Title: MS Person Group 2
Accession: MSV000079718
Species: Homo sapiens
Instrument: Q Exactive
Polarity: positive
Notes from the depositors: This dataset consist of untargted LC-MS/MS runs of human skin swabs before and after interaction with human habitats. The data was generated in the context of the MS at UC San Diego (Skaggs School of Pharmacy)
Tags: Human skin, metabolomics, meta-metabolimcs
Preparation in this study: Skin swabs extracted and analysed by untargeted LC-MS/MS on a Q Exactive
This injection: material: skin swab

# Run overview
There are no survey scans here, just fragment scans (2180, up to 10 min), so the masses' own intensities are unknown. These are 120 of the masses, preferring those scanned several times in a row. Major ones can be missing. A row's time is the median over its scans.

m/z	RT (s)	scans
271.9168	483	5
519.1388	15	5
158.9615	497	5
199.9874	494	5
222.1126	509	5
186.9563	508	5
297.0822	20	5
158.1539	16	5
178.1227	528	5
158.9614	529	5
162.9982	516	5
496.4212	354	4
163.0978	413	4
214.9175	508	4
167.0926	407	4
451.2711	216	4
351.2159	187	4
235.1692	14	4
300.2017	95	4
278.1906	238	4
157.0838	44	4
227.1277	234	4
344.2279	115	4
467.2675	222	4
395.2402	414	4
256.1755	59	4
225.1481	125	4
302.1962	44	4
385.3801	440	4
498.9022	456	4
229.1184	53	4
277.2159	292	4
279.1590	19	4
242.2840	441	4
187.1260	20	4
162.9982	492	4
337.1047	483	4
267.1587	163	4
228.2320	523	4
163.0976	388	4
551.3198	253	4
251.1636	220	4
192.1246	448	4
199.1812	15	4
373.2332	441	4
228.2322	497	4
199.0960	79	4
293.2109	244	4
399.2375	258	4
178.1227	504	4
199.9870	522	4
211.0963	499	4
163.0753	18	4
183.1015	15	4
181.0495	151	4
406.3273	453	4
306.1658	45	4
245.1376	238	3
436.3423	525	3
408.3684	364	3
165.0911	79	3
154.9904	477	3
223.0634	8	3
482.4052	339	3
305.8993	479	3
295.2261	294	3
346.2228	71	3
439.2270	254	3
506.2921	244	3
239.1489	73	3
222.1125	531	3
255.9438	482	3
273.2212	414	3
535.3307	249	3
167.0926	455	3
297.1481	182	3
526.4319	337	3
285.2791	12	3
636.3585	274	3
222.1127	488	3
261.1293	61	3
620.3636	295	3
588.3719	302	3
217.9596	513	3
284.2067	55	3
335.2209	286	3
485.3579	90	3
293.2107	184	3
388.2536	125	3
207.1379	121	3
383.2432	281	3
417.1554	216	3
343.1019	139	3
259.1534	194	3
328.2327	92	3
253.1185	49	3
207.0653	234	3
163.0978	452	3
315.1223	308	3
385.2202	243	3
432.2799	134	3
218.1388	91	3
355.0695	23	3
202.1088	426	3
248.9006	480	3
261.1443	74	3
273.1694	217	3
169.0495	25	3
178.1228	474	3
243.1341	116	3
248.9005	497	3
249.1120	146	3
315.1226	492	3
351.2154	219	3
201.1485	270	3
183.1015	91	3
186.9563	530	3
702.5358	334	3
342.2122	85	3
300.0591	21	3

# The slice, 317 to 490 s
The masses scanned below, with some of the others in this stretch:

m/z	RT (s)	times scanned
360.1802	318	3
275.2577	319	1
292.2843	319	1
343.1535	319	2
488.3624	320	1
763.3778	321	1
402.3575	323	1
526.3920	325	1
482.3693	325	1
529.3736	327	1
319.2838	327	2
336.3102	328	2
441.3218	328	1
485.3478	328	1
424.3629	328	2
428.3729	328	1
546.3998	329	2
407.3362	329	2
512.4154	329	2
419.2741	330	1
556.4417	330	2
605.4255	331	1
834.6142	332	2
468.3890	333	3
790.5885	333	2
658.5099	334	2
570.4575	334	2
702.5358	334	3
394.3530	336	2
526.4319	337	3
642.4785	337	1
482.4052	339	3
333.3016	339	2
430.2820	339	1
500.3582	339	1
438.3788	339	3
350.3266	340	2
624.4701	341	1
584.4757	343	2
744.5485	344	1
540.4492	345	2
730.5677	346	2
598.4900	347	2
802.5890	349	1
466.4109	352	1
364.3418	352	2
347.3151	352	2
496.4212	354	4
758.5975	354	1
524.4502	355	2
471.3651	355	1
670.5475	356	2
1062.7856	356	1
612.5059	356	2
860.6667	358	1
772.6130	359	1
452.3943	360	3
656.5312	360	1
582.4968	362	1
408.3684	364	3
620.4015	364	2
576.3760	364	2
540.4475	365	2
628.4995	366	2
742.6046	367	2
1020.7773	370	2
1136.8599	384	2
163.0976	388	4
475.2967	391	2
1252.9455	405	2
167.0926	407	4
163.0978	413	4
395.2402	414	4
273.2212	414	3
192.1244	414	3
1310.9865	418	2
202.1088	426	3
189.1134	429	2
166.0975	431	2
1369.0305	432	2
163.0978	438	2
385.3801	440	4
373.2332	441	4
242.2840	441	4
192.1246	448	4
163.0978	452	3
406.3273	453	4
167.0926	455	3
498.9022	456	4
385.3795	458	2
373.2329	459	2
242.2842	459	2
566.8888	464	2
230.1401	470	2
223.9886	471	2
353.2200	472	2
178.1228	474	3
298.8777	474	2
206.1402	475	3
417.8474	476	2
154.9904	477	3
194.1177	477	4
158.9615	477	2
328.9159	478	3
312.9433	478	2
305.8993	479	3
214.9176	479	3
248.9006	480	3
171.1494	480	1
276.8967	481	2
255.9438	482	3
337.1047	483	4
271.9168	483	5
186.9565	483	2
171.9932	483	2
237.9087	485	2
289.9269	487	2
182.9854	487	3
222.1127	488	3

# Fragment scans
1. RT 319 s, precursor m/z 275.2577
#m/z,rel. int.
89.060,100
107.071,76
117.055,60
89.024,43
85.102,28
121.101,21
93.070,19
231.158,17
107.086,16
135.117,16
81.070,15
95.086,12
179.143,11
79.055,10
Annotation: Tentatively 2-(2-dodecoxyethoxy)ethanol, CCCCCCCCCCCCOCCOCCO or a related isomer (C16H34O3, [M+H]+). Class: Organooxygen compounds. A better scan would help confirm this.
Fragment ions:
79.055 C6H7+
81.070 C6H9+
85.102 C6H13+
93.070 C7H9+
95.086 C7H11+
107.071 C4H11O3+
107.086 C8H11+
121.101 C9H13+
135.117 C10H15+

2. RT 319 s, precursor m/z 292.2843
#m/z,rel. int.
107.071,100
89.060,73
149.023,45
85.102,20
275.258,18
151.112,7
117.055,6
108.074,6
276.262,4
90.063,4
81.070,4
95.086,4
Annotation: Appears at about the same time as scan 1, and together they fit one molecule, C16H34O3, as [M+H]+ there and [M+NH4]+ here. Tentatively 2-(2-dodecoxyethoxy)ethanol, CCCCCCCCCCCCOCCOCCO or a related isomer (C16H34O3, [M+NH4]+).
Fragment ions:
81.070 C6H9+
85.102 C6H13+
95.086 C7H11+
107.071 C4H11O3+
275.258 C16H35O3+ (loss of NH3)

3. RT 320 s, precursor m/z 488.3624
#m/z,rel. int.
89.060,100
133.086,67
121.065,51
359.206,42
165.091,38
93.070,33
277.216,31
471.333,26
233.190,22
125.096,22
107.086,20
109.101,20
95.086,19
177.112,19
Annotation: Fragments with one fitting formula: 133.086 C6H13O3+, 125.096 C8H13O+, 121.065 C8H9O+, 109.101 C8H13+, 107.086 C8H11+, 95.086 C7H11+, 93.070 C7H9+, 89.060 C4H9O2+. Possible markers: 133.086 (polyethylene glycol unit), 89.060 (polyethylene glycol unit).

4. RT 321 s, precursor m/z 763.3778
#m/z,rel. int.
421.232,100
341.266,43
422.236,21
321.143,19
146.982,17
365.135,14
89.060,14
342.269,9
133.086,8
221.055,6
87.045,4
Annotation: Fragments with one fitting formula: 133.086 C6H13O3+, 89.060 C4H9O2+.

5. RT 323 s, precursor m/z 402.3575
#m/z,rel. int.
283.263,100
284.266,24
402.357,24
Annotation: [M]+ of C23H48NO4; probably 2-hexadecanoyloxyethyl-bis(2-hydroxyethyl)-methylazanium, CCCCCCCCCCCCCCCC(=O)OCC[N+](C)(CCO)CCO or a near isomer.
Fragment ions:
283.263 C18H35O2+
402.357 C23H48NO4+ (precursor)

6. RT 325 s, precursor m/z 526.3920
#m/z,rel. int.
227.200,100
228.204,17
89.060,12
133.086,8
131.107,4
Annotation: Tentatively CCCCCCCCCCCC(=O)OCCOCCOCCOCCOCCOCCOCCO or a related isomer (C26H52O9, [M+NH4]+).
Fragment ions:
89.060 C4H9O2+
131.107 C7H15O2+
133.086 C6H13O3+
227.200 C14H27O2+

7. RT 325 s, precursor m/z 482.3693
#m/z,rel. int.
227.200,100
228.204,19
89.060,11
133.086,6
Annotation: [M+NH4]+ of C24H48O8; probably CCCCCCCCCCCC(=O)OCCOCCOCCOCCOCCOCCO or a near isomer. Class: Fatty Acyls.
Fragment ions:
89.060 C4H9O2+
133.086 C6H13O3+
227.200 C14H27O2+

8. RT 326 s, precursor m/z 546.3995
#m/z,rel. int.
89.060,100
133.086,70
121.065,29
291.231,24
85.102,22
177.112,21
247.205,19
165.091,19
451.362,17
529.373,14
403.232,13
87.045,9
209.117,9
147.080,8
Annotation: Tentatively CCCCCCCCCc1ccc(OCCOCCOCCOCCOCCOCCOCCO)cc1 or a related isomer (C29H52O8, [M+NH4]+). Class: Benzene and substituted derivatives.
Candidates for C29H52O8 [M+NH4]+, with the chance of each:
CCCCCCCCCc1ccc(OCCOCCOCCOCCOCCOCCOCCO)cc1 (0.22)
CCCCCCC(C)(C)c1ccc(OCCOCCOCCOCCOCCOCCOCCO)cc1 (0.18)
something else (0.60)
Fragment ions:
85.102 C6H13+
87.045 C4H7O2+
121.065 C8H9O+
147.080 C10H11O+
165.091 C10H13O2+
209.117 C12H17O3+
247.205 C17H27O+
291.231 C19H31O2+
403.232 C20H35O8+
451.362 C24H51O7+ (loss of C5H5NO)
529.373 C29H53O8+ (loss of NH3)

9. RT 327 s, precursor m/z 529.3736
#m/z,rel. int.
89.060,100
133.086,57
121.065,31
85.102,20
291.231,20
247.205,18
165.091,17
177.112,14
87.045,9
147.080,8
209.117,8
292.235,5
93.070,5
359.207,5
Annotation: Elutes with scan 8, and the two masses fit one molecule, C29H52O8, as [M+NH4]+ there and [M+H]+ here. That would make the ion C29H53O8+.
Candidates for C29H52O8 [M+H]+, with the chance of each:
CCCCCCCCCc1ccc(OCCOCCOCCOCCOCCOCCOCCO)cc1 (0.22)
CCCCCCC(C)(C)c1ccc(OCCOCCOCCOCCOCCOCCOCCO)cc1 (0.15)
something else (0.63)
Fragment ions:
85.102 C6H13+
87.045 C4H7O2+
93.070 C7H9+
121.065 C8H9O+
147.080 C10H11O+
165.091 C10H13O2+
209.117 C12H17O3+
247.205 C17H27O+
291.231 C19H31O2+
359.207 C18H31O7+

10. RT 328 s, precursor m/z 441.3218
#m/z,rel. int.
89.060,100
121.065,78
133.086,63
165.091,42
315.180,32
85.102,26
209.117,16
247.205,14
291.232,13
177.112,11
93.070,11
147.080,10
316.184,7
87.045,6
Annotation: C25H45O6+; most likely C25H44O6 as [M+H]+. No structure assigned.
Candidates for C25H44O6 [M+H]+, with the chance of each:
CCCCCCC(C)(C)c1ccc(OCCOCCOCCOCCOCCO)cc1 (0.23)
CCCCCCCCCc1ccc(OCCOCCOCCOCCOCCO)cc1 (0.22)
something else (0.55)
Fragment ions:
85.102 C6H13+
87.045 C4H7O2+
93.070 C7H9+
121.065 C8H9O+
147.080 C10H11O+
165.091 C10H13O2+
209.117 C12H17O3+
247.205 C17H27O+
291.232 C19H31O2+
315.180 C16H27O6+

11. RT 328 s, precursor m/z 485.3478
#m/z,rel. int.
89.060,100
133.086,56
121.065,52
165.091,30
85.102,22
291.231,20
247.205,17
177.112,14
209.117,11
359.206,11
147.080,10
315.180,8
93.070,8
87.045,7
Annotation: Tentatively CCCCCCCCCc1ccc(OCCOCCOCCOCCOCCOCCO)cc1 or a related isomer (C27H48O7, [M+H]+).
Candidates for C27H48O7 [M+H]+, with the chance of each:
CCCCCCCCCc1ccc(OCCOCCOCCOCCOCCOCCO)cc1 (0.12)
CCCCCCC(C)(C)c1ccc(OCCOCCOCCOCCOCCOCCO)cc1 (0.12)
something else (0.76)
Fragment ions:
85.102 C6H13+
87.045 C4H7O2+
93.070 C7H9+
121.065 C8H9O+
147.080 C10H11O+
165.091 C10H13O2+
209.117 C12H17O3+
247.205 C17H27O+
291.231 C19H31O2+
315.180 C16H27O6+
359.206 C18H31O7+

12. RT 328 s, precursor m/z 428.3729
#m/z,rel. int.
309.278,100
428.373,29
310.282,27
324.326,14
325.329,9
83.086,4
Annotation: Tentatively CCCCCCCCC=CCCCCCCCC(=O)OCC[N+](C)(CCO)CCO or a related isomer (C25H50NO4, [M]+).
Fragment ions:
83.086 C6H11+
309.278 C20H37O2+
324.326 C21H42NO+
428.373 C25H50NO4+ (precursor)

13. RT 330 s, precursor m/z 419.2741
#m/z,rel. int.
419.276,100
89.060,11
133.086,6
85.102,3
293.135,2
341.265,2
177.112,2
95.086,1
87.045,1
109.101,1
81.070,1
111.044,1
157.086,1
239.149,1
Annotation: Fragments with one fitting formula: 133.086 C6H13O3+, 111.044 C6H7O2+, 109.101 C8H13+, 95.086 C7H11+, 89.060 C4H9O2+, 87.045 C4H7O2+, 85.102 C6H13+, 81.070 C6H9+. Possible markers: 133.086 (polyethylene glycol unit), 89.060 (polyethylene glycol unit). Formula candidates: C20H39N2O7+, score 0.18.

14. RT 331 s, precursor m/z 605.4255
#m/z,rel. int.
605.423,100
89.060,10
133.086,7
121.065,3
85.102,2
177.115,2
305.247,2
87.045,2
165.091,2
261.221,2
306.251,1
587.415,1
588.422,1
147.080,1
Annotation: C30H62NaO10+; most likely C30H62O10 as [M+Na]+. No structure assigned. Class: Organooxygen compounds. This ion alone may not settle the call.
Fragment ions:
85.102 C6H13+
87.045 C4H7O2+
89.060 C4H9O2+
121.065 C8H9O+
133.086 C6H13O3+
147.080 C10H11O+
165.091 C10H13O2+
261.221 C18H29O+
305.247 C20H33O2+
587.415 C30H60NaO9+ (loss of H2O)
605.423 C30H62NaO10+ (precursor)

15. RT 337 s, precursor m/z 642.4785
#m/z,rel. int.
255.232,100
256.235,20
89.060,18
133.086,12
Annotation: Tentatively CCCCCCCCCCCCCC(=O)OCCOCCOCCOCCOCCOCCOCCOCCOCCO or a related isomer (C32H64O11, [M+NH4]+). Class: Fatty Acyls.
Fragment ions:
89.060 C4H9O2+
133.086 C6H13O3+
255.232 C16H31O2+

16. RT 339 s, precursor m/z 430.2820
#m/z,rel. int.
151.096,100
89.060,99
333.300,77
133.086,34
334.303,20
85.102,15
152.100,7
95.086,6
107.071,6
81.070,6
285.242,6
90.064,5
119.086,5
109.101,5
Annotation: Tentatively 2-[2-(2-tridecoxyethoxy)ethoxy]ethyl hydrogen sulfate, CCCCCCCCCCCCCOCCOCCOCCOS(=O)(=O)O or a related isomer (C19H40O7S, [M+NH4]+). A better scan would help confirm this.
Fragment ions:
81.070 C6H9+
85.102 C6H13+
89.060 C4H9O2+
95.086 C7H11+
107.071 C4H11O3+
109.101 C8H13+
119.086 C9H11+
133.086 C6H13O3+
151.096 C6H15O4+
285.242 C17H33O3+
333.300 C19H41O4+ (loss of H3NO3S)

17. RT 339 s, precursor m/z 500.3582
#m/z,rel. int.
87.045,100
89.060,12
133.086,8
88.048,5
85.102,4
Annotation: C27H50NO7+; most likely C27H46O7 as [M+NH4]+. No structure assigned.
Candidates for C27H46O7 [M+NH4]+, with the chance of each:
CCCCCCCCCc1ccc(OCCOCCOCCOCCOCCOC(C)=O)cc1 (0.23)
something else (0.77)
Fragment ions:
85.102 C6H13+
87.045 C4H7O2+

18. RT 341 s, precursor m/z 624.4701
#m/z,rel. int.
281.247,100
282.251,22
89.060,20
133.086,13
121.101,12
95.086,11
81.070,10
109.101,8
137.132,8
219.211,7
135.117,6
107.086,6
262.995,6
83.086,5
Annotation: C32H66NO10+; most likely C32H62O10 as [M+NH4]+. No structure assigned.
Candidates for C32H62O10 [M+NH4]+, with the chance of each:
CCCCCCC=CCCCCCCCC(=O)OCCOCCOCCOCCOCCOCCOCCOCCO (in silico) (0.20)
something else (0.80)
Fragment ions:
81.070 C6H9+
83.086 C6H11+
89.060 C4H9O2+
95.086 C7H11+
107.086 C8H11+
109.101 C8H13+
121.101 C9H13+
133.086 C6H13O3+
135.117 C10H15+
137.132 C10H17+
219.211 C16H27+
281.247 C18H33O2+

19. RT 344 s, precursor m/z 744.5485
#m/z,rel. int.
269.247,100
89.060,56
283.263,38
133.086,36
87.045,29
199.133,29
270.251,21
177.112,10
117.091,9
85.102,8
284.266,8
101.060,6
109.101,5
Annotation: C37H78NO13+; most likely C37H74O13 as [M+NH4]+. No structure assigned.
Candidates for C37H74O13 [M+NH4]+, with the chance of each:
CCCCCCCCCCCCCCC(=O)OCCOCCOCCOCCOCCOCCOCCOCCOCCOCCOCCO (in silico) (0.19)
something else (0.81)
Fragment ions:
85.102 C6H13+
87.045 C4H7O2+
89.060 C4H9O2+
101.060 C5H9O2+
109.101 C8H13+
117.091 C6H13O2+
133.086 C6H13O3+
177.112 C8H17O4+
199.133 C11H19O3+
269.247 C17H33O2+
283.263 C18H35O2+

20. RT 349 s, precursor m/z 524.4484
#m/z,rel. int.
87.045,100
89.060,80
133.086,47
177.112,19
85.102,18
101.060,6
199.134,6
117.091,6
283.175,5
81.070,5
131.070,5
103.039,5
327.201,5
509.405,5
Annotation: C28H62NO7+; most likely C28H58O7 as [M+NH4]+. No structure assigned.
Candidates for C28H58O7 [M+NH4]+, with the chance of each:
CCCCCCCCCCCCCCCCOCCOCCOCCOCCOCCOCCO (0.50)
something else (0.50)
Fragment ions:
81.070 C6H9+
85.102 C6H13+
87.045 C4H7O2+
101.060 C5H9O2+
103.039 C4H7O3+
117.091 C6H13O2+
131.070 C6H11O3+
199.134 C11H19O3+
283.175 C12H27O7+

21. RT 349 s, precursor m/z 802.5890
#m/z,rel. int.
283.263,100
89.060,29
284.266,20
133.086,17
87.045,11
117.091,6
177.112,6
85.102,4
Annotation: [M+NH4]+ of C40H80O14; probably CCCCCCCCCCCCCCCC(=O)OCCOCCOCCOCCOCCOCCOCCOCCOCCOCCOCCOCCO or a near isomer. Class: Fatty Acyls.
Fragment ions:
85.102 C6H13+
87.045 C4H7O2+
89.060 C4H9O2+
117.091 C6H13O2+
133.086 C6H13O3+
177.112 C8H17O4+
283.263 C18H35O2+

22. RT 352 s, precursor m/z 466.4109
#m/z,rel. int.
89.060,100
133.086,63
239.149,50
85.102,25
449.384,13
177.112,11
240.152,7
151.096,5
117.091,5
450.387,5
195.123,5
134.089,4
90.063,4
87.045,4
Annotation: Tentatively CCCCCCCCCCCCCCCOCCOCCOCCOCCOCCO or a related isomer (C25H52O6, [M+NH4]+). Class: Organooxygen compounds.
Fragment ions:
85.102 C6H13+
87.045 C4H7O2+
117.091 C6H13O2+
151.096 C6H15O4+
195.123 C8H19O5+
239.149 C10H23O6+
449.384 C25H53O6+ (loss of NH3)

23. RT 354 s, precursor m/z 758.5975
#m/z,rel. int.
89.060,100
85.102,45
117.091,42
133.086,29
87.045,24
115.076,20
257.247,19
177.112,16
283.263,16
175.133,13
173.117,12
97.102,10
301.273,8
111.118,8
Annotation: Tentatively CCCCCCCCCCCCCCCCCOCCOCCOCCOCCOCCOCCOCCOCCOCCOCCOCCO or a related isomer (C39H80O12, [M+NH4]+). Class: Organooxygen compounds.
Fragment ions:
85.102 C6H13+
87.045 C4H7O2+
89.060 C4H9O2+
97.102 C7H13+
115.076 C6H11O2+
117.091 C6H13O2+
133.086 C6H13O3+
173.117 C9H17O3+
175.133 C9H19O3+
177.112 C8H17O4+
257.247 C16H33O2+
283.263 C18H35O2+
301.273 C18H37O3+

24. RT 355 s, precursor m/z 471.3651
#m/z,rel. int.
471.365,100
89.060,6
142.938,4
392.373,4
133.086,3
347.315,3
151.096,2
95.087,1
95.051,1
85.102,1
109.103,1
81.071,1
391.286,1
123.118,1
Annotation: Appears at about the same time as scan 22, and together they fit one molecule, C25H52O6, as [M+NH4]+ there and [M+Na]+ here. That would make the ion C25H52NaO6+.

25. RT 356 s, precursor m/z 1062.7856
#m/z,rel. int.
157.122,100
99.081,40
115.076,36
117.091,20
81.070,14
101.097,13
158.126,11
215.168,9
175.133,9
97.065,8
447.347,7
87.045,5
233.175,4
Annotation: Fragments with one fitting formula: 157.122 C9H17O2+, 117.091 C6H13O2+, 115.076 C6H11O2+, 101.097 C6H13O+, 99.081 C6H11O+, 97.065 C6H9O+, 81.070 C6H9+.

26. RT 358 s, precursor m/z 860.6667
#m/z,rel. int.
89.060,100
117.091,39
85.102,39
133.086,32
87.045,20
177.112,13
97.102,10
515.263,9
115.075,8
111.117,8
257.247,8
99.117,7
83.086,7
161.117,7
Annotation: Tentatively CCCCCCCCCCCCCCCCCCOCCOCCOCCOCCOCCOCCOCCOCCOCCOCCOCCOCCOCCO or a related isomer (C44H90O14, [M+NH4]+). Class: Organooxygen compounds.
Fragment ions:
83.086 C6H11+
85.102 C6H13+
87.045 C4H7O2+
89.060 C4H9O2+
97.102 C7H13+
99.117 C7H15+
111.117 C8H15+
115.075 C6H11O2+
117.091 C6H13O2+
133.086 C6H13O3+
161.117 C8H17O3+
177.112 C8H17O4+
257.247 C16H33O2+

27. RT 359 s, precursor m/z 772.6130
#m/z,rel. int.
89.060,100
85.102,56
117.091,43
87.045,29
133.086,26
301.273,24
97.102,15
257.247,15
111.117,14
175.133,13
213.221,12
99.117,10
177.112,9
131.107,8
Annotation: Tentatively CCCCCCCCCCCCCCCCCCOCCOCCOCCOCCOCCOCCOCCOCCOCCOCCOCCO or a related isomer (C40H82O12, [M+NH4]+). Class: Organooxygen compounds.
Fragment ions:
85.102 C6H13+
87.045 C4H7O2+
89.060 C4H9O2+
97.102 C7H13+
99.117 C7H15+
111.117 C8H15+
117.091 C6H13O2+
131.107 C7H15O2+
133.086 C6H13O3+
175.133 C9H19O3+
177.112 C8H17O4+
213.221 C14H29O+
257.247 C16H33O2+
301.273 C18H37O3+

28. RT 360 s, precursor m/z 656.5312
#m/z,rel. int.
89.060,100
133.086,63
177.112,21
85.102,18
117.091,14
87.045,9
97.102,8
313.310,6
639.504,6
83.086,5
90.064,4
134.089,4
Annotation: Tentatively CCCCCCCCCCCCCCCCOCCOCCOCCOCCOCCOCCOCCOCCOCCO or a related isomer (C34H70O10, [M+NH4]+).
Fragment ions:
83.086 C6H11+
85.102 C6H13+
87.045 C4H7O2+
97.102 C7H13+
117.091 C6H13O2+
313.310 C20H41O2+
639.504 C34H71O10+ (loss of NH3)

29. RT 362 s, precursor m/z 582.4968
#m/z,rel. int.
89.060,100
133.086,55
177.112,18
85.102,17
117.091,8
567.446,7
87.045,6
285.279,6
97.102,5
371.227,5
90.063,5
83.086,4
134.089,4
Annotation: C31H68NO8+; most likely C31H64O8 as [M+NH4]+. No structure assigned.
Candidates for C31H64O8 [M+NH4]+, with the chance of each:
CCCCCCCCCCCCCCCCCOCCOCCOCCOCCOCCOCCOCCO (0.46)
something else (0.54)
Fragment ions:
83.086 C6H11+
85.102 C6H13+
87.045 C4H7O2+
97.102 C7H13+
117.091 C6H13O2+
285.279 C18H37O2+

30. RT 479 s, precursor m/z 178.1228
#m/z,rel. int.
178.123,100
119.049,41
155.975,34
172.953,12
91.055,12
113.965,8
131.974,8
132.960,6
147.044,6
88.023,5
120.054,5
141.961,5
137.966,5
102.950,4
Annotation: Best ion formula, uncertain: C11H16NO+.

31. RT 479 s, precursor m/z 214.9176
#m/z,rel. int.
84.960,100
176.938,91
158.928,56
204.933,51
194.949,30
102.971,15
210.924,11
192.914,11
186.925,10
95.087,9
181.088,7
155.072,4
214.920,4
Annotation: Reads as inorganic or metal-containing ion.

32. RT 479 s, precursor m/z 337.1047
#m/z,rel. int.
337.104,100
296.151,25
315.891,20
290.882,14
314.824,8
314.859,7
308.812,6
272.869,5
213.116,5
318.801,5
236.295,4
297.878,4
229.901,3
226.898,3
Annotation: Composition C18H18NaO5+; not identified further. This ion alone may not settle the call.

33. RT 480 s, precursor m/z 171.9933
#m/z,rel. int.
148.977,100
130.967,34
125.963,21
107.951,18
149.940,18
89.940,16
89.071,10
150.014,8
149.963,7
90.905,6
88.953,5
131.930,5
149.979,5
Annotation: Reads as inorganic or metal-containing ion.

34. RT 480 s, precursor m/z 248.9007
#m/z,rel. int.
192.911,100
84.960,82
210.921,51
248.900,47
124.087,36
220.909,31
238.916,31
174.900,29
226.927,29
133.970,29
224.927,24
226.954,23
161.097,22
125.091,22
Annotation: Reads as inorganic or metal-containing ion.

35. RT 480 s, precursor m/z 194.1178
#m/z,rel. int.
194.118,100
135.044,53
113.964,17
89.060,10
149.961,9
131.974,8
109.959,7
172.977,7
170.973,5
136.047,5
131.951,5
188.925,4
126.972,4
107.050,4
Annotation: Best ion formula, uncertain: C11H16NO2+. A better scan would help confirm this.
Candidates for C11H16NO2 [M]+, with the chance of each:
(4-carboxyphenyl)methyl-trimethylazanium, C[N+](C)(C)Cc1ccc(C(=O)O)cc1 (0.17)
something else (0.83)
Fragment ions:
107.050 C7H7O+ (loss of C4H9NO)
135.044 C8H7O2+ (loss of C3H9N)
194.118 C11H16NO2+ (precursor)

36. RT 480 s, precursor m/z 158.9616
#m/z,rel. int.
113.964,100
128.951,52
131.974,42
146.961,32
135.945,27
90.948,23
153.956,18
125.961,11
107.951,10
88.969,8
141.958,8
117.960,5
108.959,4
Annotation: Reads as salt cluster ion.

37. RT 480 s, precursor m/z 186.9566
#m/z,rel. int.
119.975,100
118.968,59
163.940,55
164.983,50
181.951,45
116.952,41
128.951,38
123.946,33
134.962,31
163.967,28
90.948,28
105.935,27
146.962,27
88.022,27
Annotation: Reads as inorganic or metal-containing ion.

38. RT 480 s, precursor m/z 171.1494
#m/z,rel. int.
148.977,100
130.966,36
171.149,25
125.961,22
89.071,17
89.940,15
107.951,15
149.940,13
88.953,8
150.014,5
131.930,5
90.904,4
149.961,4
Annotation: Best ion formula, uncertain: C9H19N2O+. This spectrum alone may not be enough to confirm it. Much of the strong signal is not assigned to this ion.

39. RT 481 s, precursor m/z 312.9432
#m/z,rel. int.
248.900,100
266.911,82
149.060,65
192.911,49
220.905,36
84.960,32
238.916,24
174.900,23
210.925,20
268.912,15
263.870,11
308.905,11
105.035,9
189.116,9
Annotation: Reads as inorganic or metal-containing ion.

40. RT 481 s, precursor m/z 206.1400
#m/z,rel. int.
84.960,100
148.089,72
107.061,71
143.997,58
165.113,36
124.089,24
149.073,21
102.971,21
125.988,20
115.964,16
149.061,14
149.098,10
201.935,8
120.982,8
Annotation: Best ion formula, uncertain: C10H16N5+. This spectrum alone may not be enough to confirm it. Much of the strong signal is not assigned to this ion.

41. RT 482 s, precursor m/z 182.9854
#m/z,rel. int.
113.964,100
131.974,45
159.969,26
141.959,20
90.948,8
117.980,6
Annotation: Reads as inorganic or metal-containing ion.

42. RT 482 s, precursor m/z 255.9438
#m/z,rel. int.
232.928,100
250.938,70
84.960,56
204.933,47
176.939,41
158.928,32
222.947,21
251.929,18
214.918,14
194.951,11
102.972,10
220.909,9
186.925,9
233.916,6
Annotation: Reads as inorganic or metal-containing ion.

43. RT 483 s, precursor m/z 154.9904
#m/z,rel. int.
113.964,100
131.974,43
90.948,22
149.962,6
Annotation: Reads as inorganic or metal-containing ion.

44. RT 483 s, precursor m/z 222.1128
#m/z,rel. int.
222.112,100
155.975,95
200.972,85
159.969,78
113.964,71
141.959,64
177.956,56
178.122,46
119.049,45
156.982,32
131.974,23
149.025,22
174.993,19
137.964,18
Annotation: Best ion formula, uncertain: C12H16NO3+. This spectrum alone may not be enough to confirm it. Much of the strong signal is not assigned to this ion.

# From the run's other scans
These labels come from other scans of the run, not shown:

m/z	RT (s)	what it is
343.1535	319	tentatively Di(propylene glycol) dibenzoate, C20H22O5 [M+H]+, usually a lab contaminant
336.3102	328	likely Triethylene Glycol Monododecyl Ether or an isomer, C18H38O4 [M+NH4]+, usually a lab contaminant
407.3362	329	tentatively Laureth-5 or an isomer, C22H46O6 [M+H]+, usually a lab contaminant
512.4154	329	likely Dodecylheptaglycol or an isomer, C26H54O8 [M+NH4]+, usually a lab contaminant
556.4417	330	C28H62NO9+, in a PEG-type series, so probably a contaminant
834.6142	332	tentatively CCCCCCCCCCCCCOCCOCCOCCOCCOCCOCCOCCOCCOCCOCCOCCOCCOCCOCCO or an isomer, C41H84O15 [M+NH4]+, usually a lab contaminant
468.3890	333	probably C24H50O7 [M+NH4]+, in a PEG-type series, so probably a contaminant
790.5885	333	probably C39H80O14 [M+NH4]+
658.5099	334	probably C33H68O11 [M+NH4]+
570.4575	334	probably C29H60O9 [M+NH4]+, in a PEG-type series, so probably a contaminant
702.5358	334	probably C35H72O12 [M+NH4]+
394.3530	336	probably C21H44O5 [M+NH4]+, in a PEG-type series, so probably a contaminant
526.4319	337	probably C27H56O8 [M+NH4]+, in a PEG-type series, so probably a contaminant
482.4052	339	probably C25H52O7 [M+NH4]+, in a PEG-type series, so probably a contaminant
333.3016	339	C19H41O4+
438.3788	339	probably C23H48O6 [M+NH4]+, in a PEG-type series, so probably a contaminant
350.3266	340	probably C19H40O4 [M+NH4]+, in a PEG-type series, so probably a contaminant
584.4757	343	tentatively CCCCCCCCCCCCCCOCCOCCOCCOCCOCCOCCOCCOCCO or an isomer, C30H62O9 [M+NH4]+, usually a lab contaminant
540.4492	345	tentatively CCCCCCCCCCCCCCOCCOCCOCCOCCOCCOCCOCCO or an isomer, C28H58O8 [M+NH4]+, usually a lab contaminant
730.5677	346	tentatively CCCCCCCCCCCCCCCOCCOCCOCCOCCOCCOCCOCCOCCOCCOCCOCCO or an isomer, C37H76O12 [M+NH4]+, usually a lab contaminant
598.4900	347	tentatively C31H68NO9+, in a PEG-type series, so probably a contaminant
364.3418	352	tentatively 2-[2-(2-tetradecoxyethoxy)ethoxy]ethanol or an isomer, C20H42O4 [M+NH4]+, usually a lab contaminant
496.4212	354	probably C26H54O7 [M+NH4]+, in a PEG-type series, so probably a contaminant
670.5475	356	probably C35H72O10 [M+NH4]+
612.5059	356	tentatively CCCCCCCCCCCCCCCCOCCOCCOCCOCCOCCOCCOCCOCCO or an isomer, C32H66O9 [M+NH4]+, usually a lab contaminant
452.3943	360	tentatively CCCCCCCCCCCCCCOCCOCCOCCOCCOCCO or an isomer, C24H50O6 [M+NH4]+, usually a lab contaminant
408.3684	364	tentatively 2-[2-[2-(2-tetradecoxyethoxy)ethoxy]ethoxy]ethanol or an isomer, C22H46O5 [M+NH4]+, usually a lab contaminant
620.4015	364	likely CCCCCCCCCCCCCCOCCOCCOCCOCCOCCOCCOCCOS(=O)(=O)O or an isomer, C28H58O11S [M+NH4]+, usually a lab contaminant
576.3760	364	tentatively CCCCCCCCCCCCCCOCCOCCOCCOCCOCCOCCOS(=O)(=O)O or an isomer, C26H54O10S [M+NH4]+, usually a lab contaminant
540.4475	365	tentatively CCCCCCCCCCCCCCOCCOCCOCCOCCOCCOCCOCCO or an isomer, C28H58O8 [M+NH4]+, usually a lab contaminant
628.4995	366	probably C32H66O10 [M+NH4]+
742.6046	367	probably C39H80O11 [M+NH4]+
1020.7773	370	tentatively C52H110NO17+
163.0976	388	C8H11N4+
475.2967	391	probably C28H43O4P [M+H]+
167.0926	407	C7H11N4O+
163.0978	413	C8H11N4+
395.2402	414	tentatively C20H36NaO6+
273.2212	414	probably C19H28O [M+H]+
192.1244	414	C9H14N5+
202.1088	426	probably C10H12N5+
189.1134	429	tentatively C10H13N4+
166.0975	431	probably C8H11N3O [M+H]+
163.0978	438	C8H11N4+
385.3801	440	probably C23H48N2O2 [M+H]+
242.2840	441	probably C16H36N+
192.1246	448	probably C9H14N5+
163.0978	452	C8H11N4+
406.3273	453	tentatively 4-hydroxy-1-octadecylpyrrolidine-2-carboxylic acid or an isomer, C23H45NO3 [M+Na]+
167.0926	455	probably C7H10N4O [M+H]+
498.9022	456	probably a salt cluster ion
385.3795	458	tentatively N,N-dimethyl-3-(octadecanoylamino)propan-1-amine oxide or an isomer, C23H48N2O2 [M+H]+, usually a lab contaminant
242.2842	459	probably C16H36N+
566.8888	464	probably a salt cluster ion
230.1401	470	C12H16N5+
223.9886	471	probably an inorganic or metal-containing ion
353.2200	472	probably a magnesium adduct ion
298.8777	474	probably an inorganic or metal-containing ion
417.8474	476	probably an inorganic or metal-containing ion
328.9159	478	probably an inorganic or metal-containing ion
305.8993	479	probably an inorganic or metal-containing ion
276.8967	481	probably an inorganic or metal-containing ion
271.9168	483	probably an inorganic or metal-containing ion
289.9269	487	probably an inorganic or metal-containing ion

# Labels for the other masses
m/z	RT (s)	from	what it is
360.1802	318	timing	probably [M+NH4]+ of the molecule that gives 343.1535 (tentatively Di(propylene glycol) dibenzoate), usually a lab contaminant
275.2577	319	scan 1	tentatively 2-(2-dodecoxyethoxy)ethanol or an isomer, C16H34O3 [M+H]+, usually a lab contaminant
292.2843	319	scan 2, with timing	probably [M+NH4]+ of the molecule that gives 275.2577 (tentatively 2-(2-dodecoxyethoxy)ethanol or an isomer), usually a lab contaminant
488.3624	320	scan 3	not assigned
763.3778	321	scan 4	not assigned
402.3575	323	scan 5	likely 2-hexadecanoyloxyethyl-bis(2-hydroxyethyl)-methylazanium or an isomer, C23H48NO4 [M]+, usually a lab contaminant
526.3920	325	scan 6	tentatively CCCCCCCCCCCC(=O)OCCOCCOCCOCCOCCOCCOCCO or an isomer, C26H52O9 [M+NH4]+, usually a lab contaminant
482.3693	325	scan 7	likely CCCCCCCCCCCC(=O)OCCOCCOCCOCCOCCOCCO or an isomer, C24H48O8 [M+NH4]+, usually a lab contaminant
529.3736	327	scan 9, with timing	probably [M+H]+ of the molecule that gives 546.3998 (tentatively CCCCCCCCCc1ccc(OCCOCCOCCOCCOCCOCCOCCO)cc1 or an isomer), usually a lab contaminant
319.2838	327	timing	probably [M+H]+ of the molecule that gives 336.3102 (likely Triethylene Glycol Monododecyl Ether or an isomer), usually a lab contaminant
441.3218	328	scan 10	probably C25H44O6 [M+H]+, in a PEG-type series, so probably a contaminant
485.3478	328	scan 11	tentatively CCCCCCCCCc1ccc(OCCOCCOCCOCCOCCOCCO)cc1 or an isomer, C27H48O7 [M+H]+, usually a lab contaminant
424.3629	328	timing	probably [M+NH4]+ of the molecule that gives 407.3362 (tentatively Laureth-5 or an isomer), usually a lab contaminant
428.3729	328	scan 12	tentatively CCCCCCCCC=CCCCCCCCC(=O)OCC[N+](C)(CCO)CCO or an isomer, C25H50NO4 [M]+, usually a lab contaminant
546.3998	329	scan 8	tentatively CCCCCCCCCc1ccc(OCCOCCOCCOCCOCCOCCOCCO)cc1 or an isomer, C29H52O8 [M+NH4]+, usually a lab contaminant
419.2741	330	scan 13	not assigned
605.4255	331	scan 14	probably C30H62O10 [M+Na]+
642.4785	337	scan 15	tentatively CCCCCCCCCCCCCC(=O)OCCOCCOCCOCCOCCOCCOCCOCCOCCO or an isomer, C32H64O11 [M+NH4]+, usually a lab contaminant
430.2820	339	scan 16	tentatively 2-[2-(2-tridecoxyethoxy)ethoxy]ethyl hydrogen sulfate or an isomer, C19H40O7S [M+NH4]+, usually a lab contaminant
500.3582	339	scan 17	probably C27H46O7 [M+NH4]+
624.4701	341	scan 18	probably C32H62O10 [M+NH4]+
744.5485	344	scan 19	probably C37H74O13 [M+NH4]+
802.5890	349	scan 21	likely CCCCCCCCCCCCCCCC(=O)OCCOCCOCCOCCOCCOCCOCCOCCOCCOCCOCCOCCO or an isomer, C40H80O14 [M+NH4]+, usually a lab contaminant
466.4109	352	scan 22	tentatively CCCCCCCCCCCCCCCOCCOCCOCCOCCOCCO or an isomer, C25H52O6 [M+NH4]+, usually a lab contaminant
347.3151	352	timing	probably [M+H]+ of the molecule that gives 364.3418 (tentatively 2-[2-(2-tetradecoxyethoxy)ethoxy]ethanol or an isomer), usually a lab contaminant
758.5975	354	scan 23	tentatively CCCCCCCCCCCCCCCCCOCCOCCOCCOCCOCCOCCOCCOCCOCCOCCOCCO or an isomer, C39H80O12 [M+NH4]+, usually a lab contaminant
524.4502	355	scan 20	probably C28H58O7 [M+NH4]+
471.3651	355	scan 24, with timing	probably [M+Na]+ of the molecule that gives 466.4109 (tentatively CCCCCCCCCCCCCCCOCCOCCOCCOCCOCCO or an isomer), usually a lab contaminant
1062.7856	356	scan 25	not assigned
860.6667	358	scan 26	tentatively CCCCCCCCCCCCCCCCCCOCCOCCOCCOCCOCCOCCOCCOCCOCCOCCOCCOCCOCCO or an isomer, C44H90O14 [M+NH4]+, usually a lab contaminant
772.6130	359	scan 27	tentatively CCCCCCCCCCCCCCCCCCOCCOCCOCCOCCOCCOCCOCCOCCOCCOCCOCCO or an isomer, C40H82O12 [M+NH4]+, usually a lab contaminant
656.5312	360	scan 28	tentatively CCCCCCCCCCCCCCCCOCCOCCOCCOCCOCCOCCOCCOCCOCCO or an isomer, C34H70O10 [M+NH4]+, usually a lab contaminant
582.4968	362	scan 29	probably C31H64O8 [M+NH4]+
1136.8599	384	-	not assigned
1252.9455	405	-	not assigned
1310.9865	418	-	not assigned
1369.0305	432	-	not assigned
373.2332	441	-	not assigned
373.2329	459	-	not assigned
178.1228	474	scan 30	tentatively C11H16NO+
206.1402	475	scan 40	tentatively C10H16N5+ (the spectrum may be mixed)
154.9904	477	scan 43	probably an inorganic or metal-containing ion
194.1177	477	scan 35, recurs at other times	tentatively C11H16NO2+ (perhaps background, or a peak's tail)
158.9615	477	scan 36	probably a salt cluster ion
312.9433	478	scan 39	probably an inorganic or metal-containing ion
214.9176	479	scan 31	probably an inorganic or metal-containing ion
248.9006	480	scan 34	probably an inorganic or metal-containing ion
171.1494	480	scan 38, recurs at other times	tentatively C9H19N2O+ (the spectrum may be mixed) (perhaps background, or a peak's tail)
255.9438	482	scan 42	probably an inorganic or metal-containing ion
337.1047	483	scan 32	probably C18H18NaO5+
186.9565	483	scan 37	probably an inorganic or metal-containing ion
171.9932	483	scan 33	probably an inorganic or metal-containing ion
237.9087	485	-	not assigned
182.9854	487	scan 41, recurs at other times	probably an inorganic or metal-containing ion (perhaps background, or a peak's tail)
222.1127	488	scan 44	tentatively C12H16NO3+ (the spectrum may be mixed)

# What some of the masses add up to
- At 319 s, 2 masses probably come from one molecule, tentatively 2-(2-dodecoxyethoxy)ethanol or an isomer (C16H34O3), usually a lab contaminant: 275.2577 [M+H]+ and 292.2843 [M+NH4]+.
- At 319 s, 2 masses probably come from one molecule, tentatively Di(propylene glycol) dibenzoate (C20H22O5), usually a lab contaminant: 343.1535 [M+H]+ and 360.1802 [M+NH4]+.
- At 328 s, 2 masses probably come from one molecule, likely Triethylene Glycol Monododecyl Ether or an isomer (C18H38O4), usually a lab contaminant: 336.3102 [M+NH4]+ and 319.2838 [M+H]+.
- At 329 s, 2 masses probably come from one molecule, tentatively CCCCCCCCCc1ccc(OCCOCCOCCOCCOCCOCCOCCO)cc1 or an isomer (C29H52O8), usually a lab contaminant: 546.3998 [M+NH4]+ and 529.3736 [M+H]+.
- At 329 s, 2 masses probably come from one molecule, tentatively Laureth-5 or an isomer (C22H46O6), usually a lab contaminant: 407.3362 [M+H]+ and 424.3629 [M+NH4]+.
- At 352 s, 2 masses probably come from one molecule, tentatively CCCCCCCCCCCCCCCOCCOCCOCCOCCOCCO or an isomer (C25H52O6), usually a lab contaminant: 466.4109 [M+NH4]+ and 471.3651 [M+Na]+.
- At 352 s, 2 masses probably come from one molecule, tentatively 2-[2-(2-tetradecoxyethoxy)ethoxy]ethanol or an isomer (C20H42O4), usually a lab contaminant: 364.3418 [M+NH4]+ and 347.3151 [M+H]+.